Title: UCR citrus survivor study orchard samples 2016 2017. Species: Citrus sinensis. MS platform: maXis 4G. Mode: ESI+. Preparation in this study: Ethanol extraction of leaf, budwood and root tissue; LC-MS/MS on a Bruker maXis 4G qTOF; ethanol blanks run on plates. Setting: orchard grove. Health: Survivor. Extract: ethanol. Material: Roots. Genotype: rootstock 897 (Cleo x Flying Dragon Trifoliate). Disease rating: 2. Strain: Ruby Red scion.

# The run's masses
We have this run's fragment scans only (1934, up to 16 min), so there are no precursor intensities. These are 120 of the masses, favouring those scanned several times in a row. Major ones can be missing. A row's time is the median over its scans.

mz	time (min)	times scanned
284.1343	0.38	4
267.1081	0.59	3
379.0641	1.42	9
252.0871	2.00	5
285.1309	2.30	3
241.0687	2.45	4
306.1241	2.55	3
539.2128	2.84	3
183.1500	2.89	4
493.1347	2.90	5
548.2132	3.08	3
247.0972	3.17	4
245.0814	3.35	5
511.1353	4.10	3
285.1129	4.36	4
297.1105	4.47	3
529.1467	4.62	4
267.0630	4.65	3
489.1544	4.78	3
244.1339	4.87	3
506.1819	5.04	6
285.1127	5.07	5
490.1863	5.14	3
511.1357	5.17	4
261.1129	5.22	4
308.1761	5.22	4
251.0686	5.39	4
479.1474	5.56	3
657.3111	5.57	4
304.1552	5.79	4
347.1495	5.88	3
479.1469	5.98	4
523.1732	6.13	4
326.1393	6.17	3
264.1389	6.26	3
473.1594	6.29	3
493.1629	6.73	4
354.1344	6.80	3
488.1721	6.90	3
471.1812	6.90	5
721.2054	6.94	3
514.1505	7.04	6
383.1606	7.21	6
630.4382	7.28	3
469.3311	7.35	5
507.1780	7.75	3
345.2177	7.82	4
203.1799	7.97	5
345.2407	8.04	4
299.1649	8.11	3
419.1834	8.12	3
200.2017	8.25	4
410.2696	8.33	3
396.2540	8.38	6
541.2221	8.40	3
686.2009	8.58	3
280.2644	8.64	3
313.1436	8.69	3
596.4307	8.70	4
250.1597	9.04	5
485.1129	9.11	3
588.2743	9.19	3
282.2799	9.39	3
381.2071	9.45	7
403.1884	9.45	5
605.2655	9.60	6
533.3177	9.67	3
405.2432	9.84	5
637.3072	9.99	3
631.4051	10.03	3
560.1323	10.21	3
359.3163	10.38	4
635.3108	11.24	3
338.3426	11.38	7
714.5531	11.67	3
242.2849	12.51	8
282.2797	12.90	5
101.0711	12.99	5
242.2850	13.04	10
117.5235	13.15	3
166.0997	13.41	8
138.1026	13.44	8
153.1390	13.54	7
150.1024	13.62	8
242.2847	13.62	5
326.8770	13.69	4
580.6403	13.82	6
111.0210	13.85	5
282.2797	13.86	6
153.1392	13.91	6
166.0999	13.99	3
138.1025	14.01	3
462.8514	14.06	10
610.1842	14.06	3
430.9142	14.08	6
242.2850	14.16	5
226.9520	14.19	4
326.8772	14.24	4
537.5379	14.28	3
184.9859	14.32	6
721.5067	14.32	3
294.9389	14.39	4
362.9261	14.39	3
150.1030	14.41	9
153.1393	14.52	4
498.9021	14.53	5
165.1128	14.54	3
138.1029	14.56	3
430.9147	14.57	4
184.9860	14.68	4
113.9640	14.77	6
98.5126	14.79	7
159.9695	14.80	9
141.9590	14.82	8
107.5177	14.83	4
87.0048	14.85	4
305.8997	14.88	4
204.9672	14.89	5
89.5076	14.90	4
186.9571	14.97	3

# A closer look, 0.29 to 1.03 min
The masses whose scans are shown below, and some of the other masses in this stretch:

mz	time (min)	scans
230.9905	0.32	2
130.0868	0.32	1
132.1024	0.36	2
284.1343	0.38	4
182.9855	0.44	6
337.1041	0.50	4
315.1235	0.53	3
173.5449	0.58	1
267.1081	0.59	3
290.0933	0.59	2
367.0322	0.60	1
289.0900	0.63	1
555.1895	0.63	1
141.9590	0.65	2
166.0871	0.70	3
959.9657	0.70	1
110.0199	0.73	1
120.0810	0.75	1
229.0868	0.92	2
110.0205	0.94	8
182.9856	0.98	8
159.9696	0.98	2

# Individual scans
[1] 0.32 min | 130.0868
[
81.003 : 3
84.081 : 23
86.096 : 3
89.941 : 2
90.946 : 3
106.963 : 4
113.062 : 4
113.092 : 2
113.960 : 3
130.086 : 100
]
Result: C6H12NO2+; most likely C6H11NO2 as [M+H]+. No structure assigned. Confidence 0.95.
Chance of each structure for C6H11NO2 [M+H]+: cycloleucine, NC1(C(=O)O)CCCC1 0.15; Pipecolic acid, O=C(O)C1CCCCN1 0.04; other 0.81
Peak assignments: 130.086 = C6H12NO2+ (precursor); 86.096 = C5H12N+; 84.081 = C5H10N+

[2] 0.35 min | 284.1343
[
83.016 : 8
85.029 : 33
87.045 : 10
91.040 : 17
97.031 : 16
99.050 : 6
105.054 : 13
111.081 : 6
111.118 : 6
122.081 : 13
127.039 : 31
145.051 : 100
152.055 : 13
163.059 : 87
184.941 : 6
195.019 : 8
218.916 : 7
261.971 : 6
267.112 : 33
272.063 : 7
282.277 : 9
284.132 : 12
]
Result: C10H22NO8+; most likely C10H18O8 as [M+NH4]+. No structure assigned. Confidence 0.94.
Peak assignments: 284.132 = C10H22NO8+ (precursor); 163.059 = C6H11O5+; 152.055 = C4H10NO5+; 145.051 = C6H9O4+; 127.039 = C6H7O3+; 111.118 = C8H15+; 111.081 = C7H11O+; 105.054 = C4H9O3+; 91.040 = C3H7O3+; 87.045 = C4H7O2+; 85.029 = C4H5O2+

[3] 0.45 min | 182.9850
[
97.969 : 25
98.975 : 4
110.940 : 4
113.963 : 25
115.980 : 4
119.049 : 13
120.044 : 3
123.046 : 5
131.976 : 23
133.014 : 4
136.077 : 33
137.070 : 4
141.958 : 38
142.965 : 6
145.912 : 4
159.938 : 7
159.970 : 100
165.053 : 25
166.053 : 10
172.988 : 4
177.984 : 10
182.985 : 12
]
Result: Likely inorganic or metal-containing ion. Confidence 0.80.

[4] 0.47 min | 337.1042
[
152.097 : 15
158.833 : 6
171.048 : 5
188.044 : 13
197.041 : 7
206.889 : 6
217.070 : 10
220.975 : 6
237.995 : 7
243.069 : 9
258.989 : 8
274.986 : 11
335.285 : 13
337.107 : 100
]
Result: Tentative composition C18H18NaO5+. This ion alone may not settle the call.

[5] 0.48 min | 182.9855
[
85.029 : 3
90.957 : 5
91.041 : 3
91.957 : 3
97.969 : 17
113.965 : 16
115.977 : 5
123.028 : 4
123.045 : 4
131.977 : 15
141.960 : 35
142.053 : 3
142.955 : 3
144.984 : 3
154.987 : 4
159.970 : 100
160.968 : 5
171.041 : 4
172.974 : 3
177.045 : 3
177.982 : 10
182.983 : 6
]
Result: Likely inorganic or metal-containing ion. Confidence 0.80.

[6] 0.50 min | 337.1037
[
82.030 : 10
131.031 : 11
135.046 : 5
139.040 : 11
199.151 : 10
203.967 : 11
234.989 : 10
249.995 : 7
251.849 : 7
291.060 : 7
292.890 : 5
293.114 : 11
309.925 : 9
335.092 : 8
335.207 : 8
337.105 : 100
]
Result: The ion is C18H18NaO5+. This ion alone may not settle the call.

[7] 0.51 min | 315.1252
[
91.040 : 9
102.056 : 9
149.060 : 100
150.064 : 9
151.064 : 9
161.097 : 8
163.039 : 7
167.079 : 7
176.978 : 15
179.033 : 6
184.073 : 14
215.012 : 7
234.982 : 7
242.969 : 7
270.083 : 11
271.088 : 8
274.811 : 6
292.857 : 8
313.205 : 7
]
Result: Likely Diethylene glycol dibenzoate, O=C(OCCOCCOC(=O)c1ccccc1)c1ccccc1 (C18H18O5, [M+H]+). This scan alone may not settle the call. Confidence 0.79.
Chance of each structure for C18H18O5 [M+H]+: Diethylene glycol dibenzoate, O=C(OCCOCCOC(=O)c1ccccc1)c1ccccc1 0.79; other 0.21
Peak assignments: 163.039 = C9H7O3+; 161.097 = C11H13O+; 149.060 = C9H9O2+ (*CCOC(=O)c1ccccc1); 91.040 = C3H7O3+

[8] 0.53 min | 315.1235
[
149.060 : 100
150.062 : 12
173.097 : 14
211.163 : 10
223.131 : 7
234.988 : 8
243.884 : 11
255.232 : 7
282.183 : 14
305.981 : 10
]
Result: Tentative composition C18H19O5+. Confidence 0.51.
Chance of each structure for C18H18O5 [M+H]+: Diethylene glycol dibenzoate, O=C(OCCOCCOC(=O)c1ccccc1)c1ccccc1 0.11; other 0.89
Peak assignments: 173.097 = C12H13O+; 149.060 = C9H9O2+

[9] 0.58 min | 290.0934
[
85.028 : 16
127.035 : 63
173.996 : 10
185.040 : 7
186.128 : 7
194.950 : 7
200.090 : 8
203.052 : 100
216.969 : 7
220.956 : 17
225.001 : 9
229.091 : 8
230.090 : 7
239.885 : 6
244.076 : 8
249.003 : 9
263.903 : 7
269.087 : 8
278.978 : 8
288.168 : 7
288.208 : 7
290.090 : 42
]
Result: Tentative composition C10H18NaO8+. What was isolated is the M+1 isotope of that ion. Confidence 0.55.

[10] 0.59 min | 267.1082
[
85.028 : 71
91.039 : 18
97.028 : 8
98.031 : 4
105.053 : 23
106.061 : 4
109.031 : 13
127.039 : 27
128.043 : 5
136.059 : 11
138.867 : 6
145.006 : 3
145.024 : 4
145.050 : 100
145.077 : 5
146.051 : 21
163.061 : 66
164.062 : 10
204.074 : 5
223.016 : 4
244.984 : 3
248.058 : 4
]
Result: Tentative composition C10H19O8+. Confidence 0.57.
Peak assignments: 163.061 = C6H11O5+; 145.050 = C6H9O4+; 127.039 = C6H7O3+; 97.028 = C5H5O2+; 91.039 = C3H7O3+; 85.028 = C4H5O2+

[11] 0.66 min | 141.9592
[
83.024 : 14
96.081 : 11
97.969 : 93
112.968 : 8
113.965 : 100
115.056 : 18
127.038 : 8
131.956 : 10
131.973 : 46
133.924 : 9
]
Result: Likely inorganic or metal-containing ion. Confidence 0.80.

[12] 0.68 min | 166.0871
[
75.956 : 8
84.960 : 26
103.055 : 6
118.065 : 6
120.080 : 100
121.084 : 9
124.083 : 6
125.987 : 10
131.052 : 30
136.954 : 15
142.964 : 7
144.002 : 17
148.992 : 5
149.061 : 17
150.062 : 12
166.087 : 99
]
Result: C9H12NO2+; most likely C9H11NO2 as [M+H]+. No structure assigned. This scan alone may not settle the call. Confidence 0.78.
Chance of each structure for C9H11NO2 [M+H]+: Phenylalanine, NC(Cc1ccccc1)C(=O)O 0.24; other 0.76
Peak assignments: 166.087 = C9H12NO2+ (precursor); 149.061 = C9H9O2+; 120.080 = C8H10N+; 118.065 = C8H8N+; 103.055 = C8H7+

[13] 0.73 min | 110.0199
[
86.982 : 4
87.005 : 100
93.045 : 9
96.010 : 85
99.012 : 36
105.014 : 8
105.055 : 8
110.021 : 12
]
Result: Likely inorganic or metal-containing ion. This scan alone may not settle the call. Confidence 0.78.

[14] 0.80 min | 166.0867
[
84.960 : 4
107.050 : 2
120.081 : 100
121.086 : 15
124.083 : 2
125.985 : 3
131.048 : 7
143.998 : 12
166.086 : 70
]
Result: C9H12NO2+; most likely C9H11NO2 as [M+H]+. No structure assigned. This scan alone may not settle the call. Confidence 0.83.
Chance of each structure: Cinnamic acid, O=C(O)C=Cc1ccccc1 as [M+NH4]+ 0.17; Phenylalanine, NC(Cc1ccccc1)C(=O)O as [M+H]+ 0.06; other 0.77
Peak assignments: 166.086 = C9H12NO2+ (precursor); 120.081 = C8H10N+

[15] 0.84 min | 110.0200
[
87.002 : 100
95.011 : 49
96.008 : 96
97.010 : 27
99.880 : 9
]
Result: Likely inorganic or metal-containing ion. This scan alone may not settle the call. Confidence 0.80.

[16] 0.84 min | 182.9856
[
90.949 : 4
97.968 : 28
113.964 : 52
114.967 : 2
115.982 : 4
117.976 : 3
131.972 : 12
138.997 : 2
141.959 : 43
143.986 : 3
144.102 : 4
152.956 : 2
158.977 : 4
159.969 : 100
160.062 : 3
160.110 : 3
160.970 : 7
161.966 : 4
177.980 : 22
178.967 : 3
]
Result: Likely inorganic or metal-containing ion. Confidence 0.80.

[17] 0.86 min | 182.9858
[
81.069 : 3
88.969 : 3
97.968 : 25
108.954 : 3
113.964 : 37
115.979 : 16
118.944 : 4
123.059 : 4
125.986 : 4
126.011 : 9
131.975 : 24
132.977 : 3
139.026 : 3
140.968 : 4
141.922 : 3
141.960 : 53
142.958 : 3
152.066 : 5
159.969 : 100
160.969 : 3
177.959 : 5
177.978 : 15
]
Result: Likely inorganic or metal-containing ion. Confidence 0.80.

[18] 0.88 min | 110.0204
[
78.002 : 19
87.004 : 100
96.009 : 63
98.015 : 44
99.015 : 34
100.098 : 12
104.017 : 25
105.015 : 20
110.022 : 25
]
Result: Likely inorganic or metal-containing ion. This scan alone may not settle the call. Confidence 0.90.

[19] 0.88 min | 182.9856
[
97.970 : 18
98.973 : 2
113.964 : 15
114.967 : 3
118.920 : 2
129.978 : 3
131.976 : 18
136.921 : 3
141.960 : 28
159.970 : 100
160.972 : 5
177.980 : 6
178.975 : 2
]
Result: Likely inorganic or metal-containing ion. Confidence 0.80.

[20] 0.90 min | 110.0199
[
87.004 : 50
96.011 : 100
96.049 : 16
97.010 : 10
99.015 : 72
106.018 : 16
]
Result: Likely inorganic or metal-containing ion. This scan alone may not settle the call. Confidence 0.78.

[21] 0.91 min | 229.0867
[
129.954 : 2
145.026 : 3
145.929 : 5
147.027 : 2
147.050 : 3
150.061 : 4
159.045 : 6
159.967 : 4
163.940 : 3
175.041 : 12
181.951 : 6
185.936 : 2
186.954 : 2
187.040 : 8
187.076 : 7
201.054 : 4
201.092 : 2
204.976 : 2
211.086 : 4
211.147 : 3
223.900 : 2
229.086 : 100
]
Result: The ion is C14H13O3+.

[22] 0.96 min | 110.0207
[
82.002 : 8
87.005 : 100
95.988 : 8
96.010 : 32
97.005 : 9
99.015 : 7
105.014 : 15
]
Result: Likely inorganic or metal-containing ion. This scan alone may not settle the call. Confidence 0.90.

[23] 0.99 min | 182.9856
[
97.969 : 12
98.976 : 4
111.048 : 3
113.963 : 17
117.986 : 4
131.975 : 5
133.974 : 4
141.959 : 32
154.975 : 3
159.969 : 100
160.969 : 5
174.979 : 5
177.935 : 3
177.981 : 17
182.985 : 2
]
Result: Likely inorganic or metal-containing ion. Confidence 0.80.

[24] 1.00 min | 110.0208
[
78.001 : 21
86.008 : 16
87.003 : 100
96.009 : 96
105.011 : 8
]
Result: Likely inorganic or metal-containing ion. This scan alone may not settle the call. Confidence 0.89.

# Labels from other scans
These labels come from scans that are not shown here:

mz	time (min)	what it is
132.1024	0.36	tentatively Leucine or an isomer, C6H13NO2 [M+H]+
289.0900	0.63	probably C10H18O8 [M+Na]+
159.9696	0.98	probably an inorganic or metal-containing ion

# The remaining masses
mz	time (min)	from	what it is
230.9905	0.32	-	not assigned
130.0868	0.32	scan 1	probably C6H11NO2 [M+H]+
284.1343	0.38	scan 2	probably C10H18O8 [M+NH4]+
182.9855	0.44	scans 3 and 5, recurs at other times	probably an inorganic or metal-containing ion (perhaps background, or a peak's tail)
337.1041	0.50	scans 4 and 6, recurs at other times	tentatively C18H18NaO5+ (perhaps background, or a peak's tail)
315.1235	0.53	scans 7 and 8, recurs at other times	likely Diethylene glycol dibenzoate, C18H18O5 [M+H]+, usually a lab contaminant (perhaps background, or a peak's tail)
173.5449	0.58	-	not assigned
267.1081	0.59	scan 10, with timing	probably [M+H]+ of the molecule that gives 289.0900 (C10H18O8)
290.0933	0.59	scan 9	perhaps an isotope peak of C10H18NaO8+
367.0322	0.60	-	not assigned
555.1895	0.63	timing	probably [2M+Na]+ of the molecule that gives 289.0900 (C10H18O8)
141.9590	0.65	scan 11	probably an inorganic or metal-containing ion
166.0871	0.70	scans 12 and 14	probably C9H11NO2 [M+H]+
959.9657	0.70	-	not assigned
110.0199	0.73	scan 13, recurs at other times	probably an inorganic or metal-containing ion (perhaps background, or a peak's tail)
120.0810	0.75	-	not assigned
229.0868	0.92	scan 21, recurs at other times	probably C14H13O3+ (perhaps background, or a peak's tail)
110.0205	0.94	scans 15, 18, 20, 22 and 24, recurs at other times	probably an inorganic or metal-containing ion (perhaps background, or a peak's tail)
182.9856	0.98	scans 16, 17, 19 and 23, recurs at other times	probably an inorganic or metal-containing ion (perhaps background, or a peak's tail)

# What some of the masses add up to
- At 0.63 min, 3 masses probably come from one molecule, C10H18O8: 289.0900 [M+Na]+, 267.1081 [M+H]+ and 555.1895 [2M+Na]+.